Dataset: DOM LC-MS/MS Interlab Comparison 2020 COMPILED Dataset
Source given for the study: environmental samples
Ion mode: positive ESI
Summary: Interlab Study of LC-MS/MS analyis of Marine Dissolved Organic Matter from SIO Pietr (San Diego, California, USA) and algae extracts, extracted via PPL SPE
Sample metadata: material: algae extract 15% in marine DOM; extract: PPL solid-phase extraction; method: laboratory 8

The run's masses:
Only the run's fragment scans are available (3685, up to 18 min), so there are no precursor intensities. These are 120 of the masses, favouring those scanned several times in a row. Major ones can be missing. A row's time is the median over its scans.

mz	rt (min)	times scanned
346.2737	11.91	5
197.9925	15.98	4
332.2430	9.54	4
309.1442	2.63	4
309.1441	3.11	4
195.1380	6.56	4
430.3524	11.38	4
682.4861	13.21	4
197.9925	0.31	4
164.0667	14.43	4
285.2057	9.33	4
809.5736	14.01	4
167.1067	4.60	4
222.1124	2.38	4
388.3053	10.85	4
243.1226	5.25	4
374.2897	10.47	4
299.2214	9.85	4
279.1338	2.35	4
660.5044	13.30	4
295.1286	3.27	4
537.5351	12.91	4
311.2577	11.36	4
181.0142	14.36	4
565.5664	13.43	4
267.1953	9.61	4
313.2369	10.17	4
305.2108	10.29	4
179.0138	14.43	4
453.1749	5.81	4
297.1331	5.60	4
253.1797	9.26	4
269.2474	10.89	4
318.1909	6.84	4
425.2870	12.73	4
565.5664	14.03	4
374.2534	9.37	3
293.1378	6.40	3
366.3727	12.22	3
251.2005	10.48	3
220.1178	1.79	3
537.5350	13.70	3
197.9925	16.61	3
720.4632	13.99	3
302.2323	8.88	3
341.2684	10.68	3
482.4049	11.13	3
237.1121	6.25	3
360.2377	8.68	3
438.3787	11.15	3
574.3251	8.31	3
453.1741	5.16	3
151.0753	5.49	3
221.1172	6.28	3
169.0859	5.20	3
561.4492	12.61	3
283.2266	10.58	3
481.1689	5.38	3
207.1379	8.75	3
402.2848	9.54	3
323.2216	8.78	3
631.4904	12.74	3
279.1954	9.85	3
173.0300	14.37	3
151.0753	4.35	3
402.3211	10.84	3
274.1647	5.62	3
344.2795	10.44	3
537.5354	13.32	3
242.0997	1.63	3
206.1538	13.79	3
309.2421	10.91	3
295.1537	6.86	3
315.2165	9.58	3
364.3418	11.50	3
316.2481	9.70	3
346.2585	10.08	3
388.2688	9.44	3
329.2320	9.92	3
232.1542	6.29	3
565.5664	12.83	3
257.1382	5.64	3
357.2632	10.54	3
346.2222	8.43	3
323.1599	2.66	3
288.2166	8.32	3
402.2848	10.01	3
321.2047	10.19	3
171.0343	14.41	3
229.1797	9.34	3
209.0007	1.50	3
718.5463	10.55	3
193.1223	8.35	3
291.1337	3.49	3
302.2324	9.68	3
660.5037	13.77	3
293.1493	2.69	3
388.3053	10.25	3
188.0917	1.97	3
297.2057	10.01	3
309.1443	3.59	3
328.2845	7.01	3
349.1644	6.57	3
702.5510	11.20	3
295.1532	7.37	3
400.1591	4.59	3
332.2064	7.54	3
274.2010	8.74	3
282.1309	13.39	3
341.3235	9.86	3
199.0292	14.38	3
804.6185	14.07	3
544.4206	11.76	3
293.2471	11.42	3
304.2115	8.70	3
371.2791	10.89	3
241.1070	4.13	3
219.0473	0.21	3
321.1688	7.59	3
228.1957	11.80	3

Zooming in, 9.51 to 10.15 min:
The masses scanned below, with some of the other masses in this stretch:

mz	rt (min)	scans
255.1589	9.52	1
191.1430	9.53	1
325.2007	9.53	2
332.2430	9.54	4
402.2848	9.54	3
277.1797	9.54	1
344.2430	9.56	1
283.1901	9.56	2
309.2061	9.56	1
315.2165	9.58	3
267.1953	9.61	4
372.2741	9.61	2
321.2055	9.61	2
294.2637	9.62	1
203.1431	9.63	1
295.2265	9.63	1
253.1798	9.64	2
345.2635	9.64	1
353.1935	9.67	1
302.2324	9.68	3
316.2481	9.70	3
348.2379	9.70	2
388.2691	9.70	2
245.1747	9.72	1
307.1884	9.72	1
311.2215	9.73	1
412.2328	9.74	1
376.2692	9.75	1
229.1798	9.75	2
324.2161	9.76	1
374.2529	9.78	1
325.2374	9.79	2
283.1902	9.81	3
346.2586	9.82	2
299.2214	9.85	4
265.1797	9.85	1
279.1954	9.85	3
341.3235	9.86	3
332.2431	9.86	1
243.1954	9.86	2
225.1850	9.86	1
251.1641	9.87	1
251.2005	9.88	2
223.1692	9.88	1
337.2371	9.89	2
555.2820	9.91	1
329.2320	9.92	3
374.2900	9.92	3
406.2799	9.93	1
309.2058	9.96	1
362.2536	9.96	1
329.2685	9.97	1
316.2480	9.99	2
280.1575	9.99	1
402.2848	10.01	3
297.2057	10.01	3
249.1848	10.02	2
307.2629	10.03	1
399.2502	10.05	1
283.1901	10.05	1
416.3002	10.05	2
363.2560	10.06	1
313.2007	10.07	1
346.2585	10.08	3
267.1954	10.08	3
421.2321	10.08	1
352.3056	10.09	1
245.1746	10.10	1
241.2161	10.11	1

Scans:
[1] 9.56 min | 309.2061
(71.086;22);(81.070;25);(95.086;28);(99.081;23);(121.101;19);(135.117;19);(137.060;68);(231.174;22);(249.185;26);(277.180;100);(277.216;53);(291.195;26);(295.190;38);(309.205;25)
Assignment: Composition C18H29O4+; not identified further. Confidence 0.92.
Peaks:
71.086 C5H11+
81.070 C6H9+
95.086 C7H11+
99.081 C6H11O+
121.101 C9H13+
135.117 C10H15+
137.060 C8H9O2+
231.174 C16H23O+ loss of C2H6O3
249.185 C16H25O2+ loss of C2H4O2
277.180 C17H25O3+ loss of CH4O
291.195 C18H27O3+ loss of H2O
295.190 C17H27O4+ loss of CH2
309.205 C18H29O4+ (precursor)

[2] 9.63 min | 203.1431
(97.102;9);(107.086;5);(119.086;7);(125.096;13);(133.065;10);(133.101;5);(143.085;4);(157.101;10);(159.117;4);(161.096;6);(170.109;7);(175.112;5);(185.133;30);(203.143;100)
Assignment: Composition C14H19O+; not identified further. Confidence 1.00.
Peaks:
97.102 C7H13+
107.086 C8H11+ loss of C6H8O
119.086 C9H11+ loss of C5H8O
125.096 C8H13O+ loss of C6H6
133.065 C9H9O+ loss of C5H10
133.101 C10H13+ loss of C4H6O
143.085 C11H11+ loss of C3H8O
157.101 C12H13+ loss of C2H6O
159.117 C12H15+ loss of C2H4O
161.096 C11H13O+ loss of C3H6
170.109 C13H14+•
175.112 C12H15O+ loss of C2H4
185.133 C14H17+ loss of H2O
203.143 C14H19O+ (precursor)

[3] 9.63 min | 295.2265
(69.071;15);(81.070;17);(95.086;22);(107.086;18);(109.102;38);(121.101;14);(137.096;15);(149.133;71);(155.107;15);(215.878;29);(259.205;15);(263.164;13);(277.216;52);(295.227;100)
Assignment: Composition C18H31O3+; not identified further. Confidence 1.00.
Peaks:
69.071 C5H9+
81.070 C6H9+
95.086 C7H11+
107.086 C8H11+
109.102 C8H13+
121.101 C9H13+
137.096 C9H13O+
149.133 C11H17+
155.107 C9H15O2+
259.205 C18H27O+ loss of 2 H2O
277.216 C18H29O2+ loss of H2O
295.227 C18H31O3+ (precursor)

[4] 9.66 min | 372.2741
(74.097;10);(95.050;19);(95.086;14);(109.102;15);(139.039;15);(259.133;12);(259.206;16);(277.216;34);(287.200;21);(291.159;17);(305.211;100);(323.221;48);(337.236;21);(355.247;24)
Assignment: Ion C20H38NO5+, likely [M+NH4]+ of C20H34O5; structure open. Confidence 0.96.
Peaks:
95.050 C6H7O+
95.086 C7H11+
109.102 C8H13+
139.039 C7H7O3+
259.206 C18H27O+
277.216 C18H29O2+
287.200 C19H27O2+
305.211 C19H29O3+

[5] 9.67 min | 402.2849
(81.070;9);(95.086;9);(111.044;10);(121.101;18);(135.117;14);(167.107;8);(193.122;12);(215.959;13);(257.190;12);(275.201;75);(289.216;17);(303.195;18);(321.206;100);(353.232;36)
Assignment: Composition C21H40NO6+; not identified further. Confidence 1.00.
Peaks:
81.070 C6H9+
95.086 C7H11+
111.044 C6H7O2+
121.101 C9H13+
135.117 C10H15+
167.107 C10H15O2+
193.122 C12H17O2+
257.190 C18H25O+
275.201 C18H27O2+
289.216 C19H29O2+
303.195 C19H27O3+
321.206 C19H29O4+
353.232 C20H33O5+

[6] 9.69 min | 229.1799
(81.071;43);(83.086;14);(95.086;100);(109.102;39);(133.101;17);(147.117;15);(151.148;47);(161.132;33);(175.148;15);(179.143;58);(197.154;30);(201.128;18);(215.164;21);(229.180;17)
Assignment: Ion C13H25O3+, likely [M+H]+ of C13H24O3; structure open. Confidence 0.93.
Peaks:
81.071 C6H9+
83.086 C6H11+
95.086 C7H11+
109.102 C8H13+
133.101 C10H13+
147.117 C11H15+
151.148 C11H19+ loss of C2H6O3
161.132 C12H17+
175.148 C13H19+ loss of 3 H2O
179.143 C12H19O+
197.154 C12H21O2+ loss of CH4O
215.164 C12H23O3+ loss of CH2
229.180 C13H25O3+ (precursor)

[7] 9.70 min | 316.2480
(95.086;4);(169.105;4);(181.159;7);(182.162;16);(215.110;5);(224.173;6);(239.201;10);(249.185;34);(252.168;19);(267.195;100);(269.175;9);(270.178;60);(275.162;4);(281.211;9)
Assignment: Ion C17H34NO4+, likely [M+NH4]+ of C17H30O4; structure open. Confidence 0.98.
Peaks:
95.086 C7H11+
181.159 C12H21O+
239.201 C15H27O2+ loss of C2H7NO2
249.185 C16H25O2+
267.195 C16H27O3+
281.211 C17H29O3+ loss of H2O + NH3

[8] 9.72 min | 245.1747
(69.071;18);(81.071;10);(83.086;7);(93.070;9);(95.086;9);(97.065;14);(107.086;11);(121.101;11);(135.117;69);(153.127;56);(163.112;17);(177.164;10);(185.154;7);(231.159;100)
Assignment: Ion C13H25O4+, likely [M+H]+ of C13H24O4; structure open. Confidence 1.00. Class: Fatty Acyls.
Peaks:
69.071 C5H9+
81.071 C6H9+
83.086 C6H11+
93.070 C7H9+
95.086 C7H11+
97.065 C6H9O+
107.086 C8H11+
121.101 C9H13+
135.117 C10H15+
153.127 C10H17O+ loss of C3H8O3
163.112 C11H15O+
185.154 C11H21O2+ loss of C2H4O2
231.159 C12H23O4+ loss of CH2
Possible structures for C13H24O4 [M+H]+ (probability):
Dimethyl undecanedioate, COC(=O)CCCCCCCCCC(=O)OC, p=0.14
12-methoxy-12-oxododecanoic acid, COC(=O)CCCCCCCCCCC(=O)O, p=0.04
not listed, p=0.82

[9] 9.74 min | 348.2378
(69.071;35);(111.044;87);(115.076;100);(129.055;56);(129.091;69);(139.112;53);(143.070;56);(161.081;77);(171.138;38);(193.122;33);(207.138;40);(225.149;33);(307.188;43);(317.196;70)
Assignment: Ion C17H34NO6+, likely [M+NH4]+ of C17H30O6; structure open. Confidence 0.98.
Peaks:
69.071 C5H9+
111.044 C6H7O2+
115.076 C6H11O2+
129.055 C6H9O3+
129.091 C7H13O2+
139.112 C9H15O+
143.070 C7H11O3+
161.081 C7H13O4+
171.138 C10H19O2+
317.196 C16H29O6+ loss of CH5N

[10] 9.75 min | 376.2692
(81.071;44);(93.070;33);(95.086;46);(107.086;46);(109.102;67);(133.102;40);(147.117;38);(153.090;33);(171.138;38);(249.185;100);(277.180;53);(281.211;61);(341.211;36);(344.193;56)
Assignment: Tentative composition C19H38NO6+. Confidence 0.61.
Peaks:
81.071 C6H9+
93.070 C7H9+
95.086 C7H11+
107.086 C8H11+
109.102 C8H13+
133.102 C10H13+
147.117 C11H15+
153.090 C9H13O2+
171.138 C10H19O2+
249.185 C16H25O2+
277.180 C17H25O3+
281.211 C17H29O3+

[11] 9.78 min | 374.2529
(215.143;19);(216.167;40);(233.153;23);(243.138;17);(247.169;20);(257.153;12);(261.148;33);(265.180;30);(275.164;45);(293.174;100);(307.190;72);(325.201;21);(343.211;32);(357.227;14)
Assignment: Ion C19H36NO6+, likely [M+NH4]+ of C19H32O6; structure open. Confidence 0.98.
Peaks:
243.138 C16H19O2+
247.169 C16H23O2+
257.153 C17H21O2+
261.148 C16H21O3+
265.180 C16H25O3+
275.164 C17H23O3+
293.174 C17H25O4+
307.190 C18H27O4+
325.201 C18H29O5+
343.211 C18H31O6+ loss of CH5N
357.227 C19H33O6+ loss of NH3

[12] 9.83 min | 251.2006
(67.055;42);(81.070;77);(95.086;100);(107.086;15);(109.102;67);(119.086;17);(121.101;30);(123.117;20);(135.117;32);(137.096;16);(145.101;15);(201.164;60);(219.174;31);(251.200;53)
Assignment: Composition C16H27O2+; not identified further. Confidence 1.00.
Peaks:
67.055 C5H7+
81.070 C6H9+
95.086 C7H11+
107.086 C8H11+
109.102 C8H13+
119.086 C9H11+
121.101 C9H13+
123.117 C9H15+
135.117 C10H15+
137.096 C9H13O+
201.164 C15H21+
219.174 C15H23O+ loss of CH4O
251.200 C16H27O2+ (precursor)

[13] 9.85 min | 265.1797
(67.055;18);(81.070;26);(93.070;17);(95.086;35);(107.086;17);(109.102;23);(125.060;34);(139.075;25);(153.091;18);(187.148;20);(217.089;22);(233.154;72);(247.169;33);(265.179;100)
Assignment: Composition C16H25O3+; not identified further. Confidence 1.00.
Peaks:
67.055 C5H7+
81.070 C6H9+
93.070 C7H9+
95.086 C7H11+
107.086 C8H11+
109.102 C8H13+
125.060 C7H9O2+
139.075 C8H11O2+
153.091 C9H13O2+
187.148 C14H19+ loss of C2H6O3
233.154 C15H21O2+ loss of CH4O
247.169 C16H23O2+ loss of H2O
265.179 C16H25O3+ (precursor)

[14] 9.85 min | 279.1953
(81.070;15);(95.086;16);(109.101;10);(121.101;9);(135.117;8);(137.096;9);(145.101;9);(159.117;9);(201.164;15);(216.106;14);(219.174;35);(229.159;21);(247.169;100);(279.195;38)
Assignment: Composition C17H27O3+; not identified further. Confidence 1.00.
Peaks:
81.070 C6H9+
95.086 C7H11+
109.101 C8H13+
121.101 C9H13+
135.117 C10H15+
137.096 C9H13O+
145.101 C11H13+
159.117 C12H15+
201.164 C15H21+ loss of C2H6O3
219.174 C15H23O+ loss of C2H4O2
229.159 C16H21O+
247.169 C16H23O2+ loss of CH4O
279.195 C17H27O3+ (precursor)

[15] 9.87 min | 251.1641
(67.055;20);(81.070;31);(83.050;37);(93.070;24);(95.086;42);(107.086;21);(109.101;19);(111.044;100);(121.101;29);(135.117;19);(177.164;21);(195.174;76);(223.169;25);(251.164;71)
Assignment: Composition C15H23O3+; not identified further. Confidence 1.00.
Peaks:
67.055 C5H7+
81.070 C6H9+
83.050 C5H7O+
93.070 C7H9+
95.086 C7H11+
107.086 C8H11+
109.101 C8H13+
111.044 C6H7O2+
121.101 C9H13+
135.117 C10H15+
177.164 C13H21+ loss of C2H2O3
195.174 C13H23O+ loss of C2O2
223.169 C14H23O2+ loss of CO
251.164 C15H23O3+ (precursor)

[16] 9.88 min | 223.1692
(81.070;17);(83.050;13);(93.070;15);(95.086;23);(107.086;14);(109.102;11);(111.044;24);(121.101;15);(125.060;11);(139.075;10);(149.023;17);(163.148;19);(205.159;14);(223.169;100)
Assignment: Composition C14H23O2+; not identified further. Confidence 1.00.
Peaks:
81.070 C6H9+
83.050 C5H7O+
93.070 C7H9+
95.086 C7H11+
107.086 C8H11+
109.102 C8H13+
111.044 C6H7O2+
121.101 C9H13+
125.060 C7H9O2+ loss of C7H14
139.075 C8H11O2+ loss of C6H12
163.148 C12H19+ loss of C2H4O2
205.159 C14H21O+ loss of H2O
223.169 C14H23O2+ (precursor)

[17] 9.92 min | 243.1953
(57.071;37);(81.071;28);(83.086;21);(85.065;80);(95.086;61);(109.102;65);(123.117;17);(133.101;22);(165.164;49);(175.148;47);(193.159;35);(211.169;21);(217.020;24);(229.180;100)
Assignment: Ion C14H27O3+, likely [M+H]+ of C14H26O3; structure open. Confidence 0.98.
Peaks:
57.071 C4H9+
81.071 C6H9+
83.086 C6H11+
85.065 C5H9O+
95.086 C7H11+
109.102 C8H13+
123.117 C9H15+
133.101 C10H13+
165.164 C12H21+ loss of C2H6O3
175.148 C13H19+
193.159 C13H21O+
211.169 C13H23O2+ loss of CH4O
229.180 C13H25O3+ loss of CH2
Possible structures for C14H26O3 [M+H]+ (probability):
methyl 11-oxotridecanoate, CCC(=O)CCCCCCCCCC(=O)OC, p=0.14
not listed, p=0.86

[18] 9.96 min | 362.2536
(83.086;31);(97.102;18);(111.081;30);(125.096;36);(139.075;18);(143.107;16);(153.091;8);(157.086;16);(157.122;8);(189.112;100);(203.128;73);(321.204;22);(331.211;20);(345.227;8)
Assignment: Composition C18H36NO6+; not identified further. Confidence 0.99. Class: Fatty Acyls.
Peaks:
83.086 C6H11+
97.102 C7H13+
111.081 C7H11O+
125.096 C8H13O+
139.075 C8H11O2+
143.107 C8H15O2+
153.091 C9H13O2+
157.086 C8H13O3+
157.122 C9H17O2+
189.112 C9H17O4+
203.128 C10H19O4+
331.211 C17H31O6+ loss of CH5N
345.227 C18H33O6+ loss of NH3

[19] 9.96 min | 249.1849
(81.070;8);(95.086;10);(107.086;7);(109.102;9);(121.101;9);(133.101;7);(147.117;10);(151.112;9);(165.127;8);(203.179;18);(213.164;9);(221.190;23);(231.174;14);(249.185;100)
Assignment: Composition C16H25O2+; not identified further. Confidence 1.00.
Peaks:
81.070 C6H9+
95.086 C7H11+
107.086 C8H11+
109.102 C8H13+
121.101 C9H13+
133.101 C10H13+
147.117 C11H15+
151.112 C10H15O+ loss of C6H10O
165.127 C11H17O+ loss of C5H8O
203.179 C15H23+ loss of CH2O2
213.164 C16H21+ loss of 2 H2O
221.190 C15H25O+ loss of CO
231.174 C16H23O+ loss of H2O
249.185 C16H25O2+ (precursor)

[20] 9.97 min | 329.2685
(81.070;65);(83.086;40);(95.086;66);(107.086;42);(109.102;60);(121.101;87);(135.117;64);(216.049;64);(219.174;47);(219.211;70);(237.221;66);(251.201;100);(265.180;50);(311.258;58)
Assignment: Composition C19H37O4+; not identified further. Confidence 1.00.
Peaks:
81.070 C6H9+
83.086 C6H11+
95.086 C7H11+
107.086 C8H11+
109.102 C8H13+
121.101 C9H13+
135.117 C10H15+
219.211 C16H27+
237.221 C16H29O+ loss of C3H8O3
251.201 C16H27O2+
311.258 C19H35O3+ loss of H2O

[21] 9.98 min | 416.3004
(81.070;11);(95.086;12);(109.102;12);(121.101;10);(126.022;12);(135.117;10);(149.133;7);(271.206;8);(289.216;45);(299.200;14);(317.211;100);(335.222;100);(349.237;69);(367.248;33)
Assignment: Ion C22H42NO6+, likely [M+NH4]+ of C22H38O6; structure open. Confidence 0.99.
Peaks:
81.070 C6H9+
95.086 C7H11+
109.102 C8H13+
121.101 C9H13+
135.117 C10H15+
149.133 C11H17+
271.206 C19H27O+
289.216 C19H29O2+
299.200 C20H27O2+
317.211 C20H29O3+
335.222 C20H31O4+
349.237 C21H33O4+
367.248 C21H35O5+

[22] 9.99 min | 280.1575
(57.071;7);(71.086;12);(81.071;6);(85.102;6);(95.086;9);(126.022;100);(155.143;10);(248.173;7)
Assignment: Ion C12H26NO4S+, likely [M+H]+ of C12H25NO4S; structure open. Confidence 0.98. Class: Fatty Acyls.
Peaks:
57.071 C4H9+
71.086 C5H11+
81.071 C6H9+
85.102 C6H13+
95.086 C7H11+
126.022 C2H8NO3S+
155.143 C10H19O+

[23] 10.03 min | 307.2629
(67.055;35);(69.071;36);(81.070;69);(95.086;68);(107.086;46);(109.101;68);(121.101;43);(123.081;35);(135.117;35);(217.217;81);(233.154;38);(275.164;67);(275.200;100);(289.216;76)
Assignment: Ion C20H35O2+, likely [M+H]+ of C20H34O2; structure open. Confidence 0.84.
Peaks:
67.055 C5H7+
69.071 C5H9+
81.070 C6H9+
95.086 C7H11+
107.086 C8H11+
109.101 C8H13+
121.101 C9H13+
123.081 C8H11O+
135.117 C10H15+
217.217 C13H29O2+ loss of C7H6
Possible structures for C20H34O2 [M+H]+ (probability):
Plaunotol, CC(C)=CCCC(C)=CCCC(=CCCC(C)=CCO)CO, p=0.16
CC1(O)CC23CCC4C(C)(CO)CCCC4(C)C2CCC1C3, p=0.11
mestanolone m, CC12CCC(O)CC1CCC1C2CCC2(C)C1CCC2(C)O, p=0.06
Kauran-16,17-diol, CC1(C)CCCC2(C)C1CCC13CC(CCC12)C(O)(CO)C3, p=0.04
not listed, p=0.63

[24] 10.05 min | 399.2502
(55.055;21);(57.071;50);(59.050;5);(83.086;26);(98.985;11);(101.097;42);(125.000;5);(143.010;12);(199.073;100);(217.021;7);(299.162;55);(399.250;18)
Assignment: Best structure, with high confidence: Tri(butoxyethyl)phosphate, CCCCOCCOP(=O)(OCCOCCCC)OCCOCCCC (C18H39O7P, [M+H]+). Confidence 0.97. Class: Organic phosphoric acids and derivatives.
Peaks:
55.055 C4H7+
57.071 C4H9+ from *CCCC
59.050 C3H7O+
83.086 C6H11+
98.985 H4O4P+
101.097 C6H13O+ from *CCOCCCC
125.000 C2H6O4P+
143.010 C2H8O5P+
199.073 C6H16O5P+
299.162 C12H28O6P+ from *OP(=O)(OCCOCCCC)OCCOCCCC
399.250 C18H40O7P+ (precursor)
Possible structures for C18H39O7P [M+H]+ (probability):
Tri(butoxyethyl)phosphate, CCCCOCCOP(=O)(OCCOCCCC)OCCOCCCC, p=0.97
not listed, p=0.03

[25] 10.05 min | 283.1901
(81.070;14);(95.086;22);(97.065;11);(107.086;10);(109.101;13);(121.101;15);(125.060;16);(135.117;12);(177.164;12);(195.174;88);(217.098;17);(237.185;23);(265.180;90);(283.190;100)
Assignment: Composition C16H27O4+; not identified further. Confidence 1.00.
Peaks:
81.070 C6H9+
95.086 C7H11+
97.065 C6H9O+
107.086 C8H11+
109.101 C8H13+
121.101 C9H13+
125.060 C7H9O2+
135.117 C10H15+
177.164 C13H21+
195.174 C13H23O+ loss of C3H4O3
237.185 C15H25O2+ loss of CH2O2
265.180 C16H25O3+ loss of H2O
283.190 C16H27O4+ (precursor)

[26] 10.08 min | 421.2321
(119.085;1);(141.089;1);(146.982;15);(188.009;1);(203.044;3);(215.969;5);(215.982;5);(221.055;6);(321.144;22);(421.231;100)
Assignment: Elutes with scan 24, and the two masses fit one molecule, C18H39O7P, as [M+H]+ there and [M+Na]+ here. So this ion is probably C18H39NaO7P+.
Peaks:
119.085 C9H11+
141.089 C6H14NaO2+
146.982 C2H5NaO4P+
203.044 C6H13NaO4P+
221.055 C6H15NaO5P+
321.144 C12H27NaO6P+
421.231 C18H39NaO7P+ (precursor)
Possible structures for C18H39O7P [M+Na]+ (probability):
Tri(butoxyethyl)phosphate, CCCCOCCOP(=O)(OCCOCCCC)OCCOCCCC, p=0.17
not listed, p=0.83

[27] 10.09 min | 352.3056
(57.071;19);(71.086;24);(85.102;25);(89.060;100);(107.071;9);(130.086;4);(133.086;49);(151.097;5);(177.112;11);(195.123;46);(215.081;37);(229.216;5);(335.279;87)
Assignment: Ion C18H42NO5+, likely [M+NH4]+ of C18H38O5; structure open. Confidence 0.96. Class: Organooxygen compounds.
Peaks:
57.071 C4H9+
71.086 C5H11+
85.102 C6H13+
107.071 C4H11O3+
151.097 C6H15O4+
195.123 C8H19O5+
335.279 C18H39O5+ loss of NH3
Possible structures for C18H38O5 [M+NH4]+ (probability):
2-[2-[2-(2-decoxyethoxy)ethoxy]ethoxy]ethanol, CCCCCCCCCCOCCOCCOCCOCCO, p=0.37
2-[2-[2-[2-(8-methylnonoxy)ethoxy]ethoxy]ethoxy]ethanol, CC(C)CCCCCCCOCCOCCOCCOCCO, p=0.05
not listed, p=0.58

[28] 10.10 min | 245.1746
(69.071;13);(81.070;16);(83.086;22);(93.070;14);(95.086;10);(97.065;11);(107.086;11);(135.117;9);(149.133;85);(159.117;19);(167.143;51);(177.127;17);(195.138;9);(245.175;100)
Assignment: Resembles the [M+H]+ spectrum of Dodecanedioic acid (O=C(O)CCCCCCCCCCC(=O)O, m/z 231.1591); the precursor differs by +CH2. 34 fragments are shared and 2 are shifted. Likely C13H24O4, observed as [M+H]+. Reads as one more CH2 (methylated form or homolog).
Peaks:
69.071 C5H9+
81.070 C6H9+
83.086 C6H11+
93.070 C7H9+
95.086 C7H11+
97.065 C6H9O+
107.086 C8H11+
135.117 C10H15+
149.133 C11H17+
159.117 C12H15+
167.143 C11H19O+ loss of C2H6O3
177.127 C12H17O+
195.138 C12H19O2+
245.175 C13H25O4+ (precursor)

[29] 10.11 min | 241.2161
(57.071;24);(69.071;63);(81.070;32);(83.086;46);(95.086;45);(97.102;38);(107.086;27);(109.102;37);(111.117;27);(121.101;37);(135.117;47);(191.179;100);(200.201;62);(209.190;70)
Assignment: Ion C15H29O2+, likely [M+H]+ of C15H28O2; structure open. Confidence 0.76. Class: Fatty Acyls.
Peaks:
57.071 C4H9+
69.071 C5H9+
81.070 C6H9+
83.086 C6H11+
95.086 C7H11+
97.102 C7H13+
107.086 C8H11+
109.102 C8H13+
111.117 C8H15+
121.101 C9H13+
191.179 C14H23+
209.190 C14H25O+ loss of CH4O

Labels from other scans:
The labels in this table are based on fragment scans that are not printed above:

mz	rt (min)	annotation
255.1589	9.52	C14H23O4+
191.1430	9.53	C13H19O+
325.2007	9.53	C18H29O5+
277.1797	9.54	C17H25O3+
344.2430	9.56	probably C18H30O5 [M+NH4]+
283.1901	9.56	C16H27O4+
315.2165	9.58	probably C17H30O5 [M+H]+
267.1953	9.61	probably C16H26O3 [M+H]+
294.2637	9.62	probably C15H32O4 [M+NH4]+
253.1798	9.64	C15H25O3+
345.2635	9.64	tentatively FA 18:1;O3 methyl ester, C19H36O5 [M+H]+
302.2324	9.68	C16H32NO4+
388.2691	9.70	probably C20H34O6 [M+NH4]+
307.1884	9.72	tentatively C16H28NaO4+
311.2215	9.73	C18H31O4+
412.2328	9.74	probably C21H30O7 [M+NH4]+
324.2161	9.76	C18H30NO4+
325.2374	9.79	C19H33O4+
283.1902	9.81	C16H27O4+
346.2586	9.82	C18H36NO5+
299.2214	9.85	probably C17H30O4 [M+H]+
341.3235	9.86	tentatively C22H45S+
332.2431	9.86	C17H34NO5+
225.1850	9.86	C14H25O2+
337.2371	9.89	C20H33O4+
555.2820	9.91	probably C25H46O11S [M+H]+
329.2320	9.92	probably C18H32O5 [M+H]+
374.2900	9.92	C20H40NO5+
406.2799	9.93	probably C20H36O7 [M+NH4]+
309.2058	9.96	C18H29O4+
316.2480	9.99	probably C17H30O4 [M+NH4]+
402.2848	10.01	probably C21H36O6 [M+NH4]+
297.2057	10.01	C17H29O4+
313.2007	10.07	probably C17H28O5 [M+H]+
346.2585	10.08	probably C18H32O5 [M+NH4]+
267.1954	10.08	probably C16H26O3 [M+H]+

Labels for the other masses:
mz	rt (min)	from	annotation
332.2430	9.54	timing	probably [M+NH4]+ of the molecule that gives 315.2165 (C17H30O5)
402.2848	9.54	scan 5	C21H40NO6+
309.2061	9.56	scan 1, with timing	probably [M+H-H2O]+ of the molecule that gives 344.2430 (C18H30O5)
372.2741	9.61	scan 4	probably C20H34O5 [M+NH4]+
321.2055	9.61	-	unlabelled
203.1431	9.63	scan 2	C14H19O+
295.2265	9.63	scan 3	C18H31O3+
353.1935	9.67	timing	probably [M+Na]+ of the molecule that gives 348.2379 (C17H30O6)
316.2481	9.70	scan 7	probably C17H30O4 [M+NH4]+
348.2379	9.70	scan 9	probably C17H30O6 [M+NH4]+
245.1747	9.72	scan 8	probably C13H24O4 [M+H]+
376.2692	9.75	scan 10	tentatively C19H38NO6+
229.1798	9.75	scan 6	probably C13H24O3 [M+H]+
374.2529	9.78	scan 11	probably C19H32O6 [M+NH4]+
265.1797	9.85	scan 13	C16H25O3+
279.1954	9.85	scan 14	C17H27O3+
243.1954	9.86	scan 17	probably C14H26O3 [M+H]+
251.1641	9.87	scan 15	C15H23O3+, in a PEG-type series, so probably a contaminant
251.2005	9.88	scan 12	C16H27O2+
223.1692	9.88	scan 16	C14H23O2+
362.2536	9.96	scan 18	C18H36NO6+
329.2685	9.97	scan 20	C19H37O4+
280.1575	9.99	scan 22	probably C12H25NO4S [M+H]+
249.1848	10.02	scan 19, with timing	probably [M+H-H2O]+ of the molecule that gives 267.1954 (C16H26O3)
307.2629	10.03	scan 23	probably C20H34O2 [M+H]+
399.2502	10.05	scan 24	Tri(butoxyethyl)phosphate, C18H39O7P [M+H]+, usually a lab contaminant
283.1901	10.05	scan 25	C16H27O4+
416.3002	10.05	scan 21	probably C22H38O6 [M+NH4]+
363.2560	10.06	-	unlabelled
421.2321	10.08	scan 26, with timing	probably [M+Na]+ of the molecule that gives 399.2502 (Tri(butoxyethyl)phosphate), usually a lab contaminant
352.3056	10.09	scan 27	probably C18H38O5 [M+NH4]+
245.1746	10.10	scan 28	probably C13H24O4 [M+H]+
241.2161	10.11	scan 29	probably C15H28O2 [M+H]+

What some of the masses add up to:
- At 9.56 min, 2 masses probably come from one molecule, C18H30O5: 344.2430 [M+NH4]+ and 309.2061 [M+H-H2O]+.
- At 9.58 min, 2 masses probably come from one molecule, C17H30O5: 315.2165 [M+H]+ and 332.2430 [M+NH4]+.
- At 9.70 min, 2 masses probably come from one molecule, C17H30O6: 348.2379 [M+NH4]+ and 353.1935 [M+Na]+.
- At 10.05 min, 2 masses probably come from one molecule, Tri(butoxyethyl)phosphate (C18H39O7P), usually a lab contaminant: 399.2502 [M+H]+ and 421.2321 [M+Na]+.
- At 10.08 min, 2 masses probably come from one molecule, C16H26O3: 267.1954 [M+H]+ and 249.1848 [M+H-H2O]+.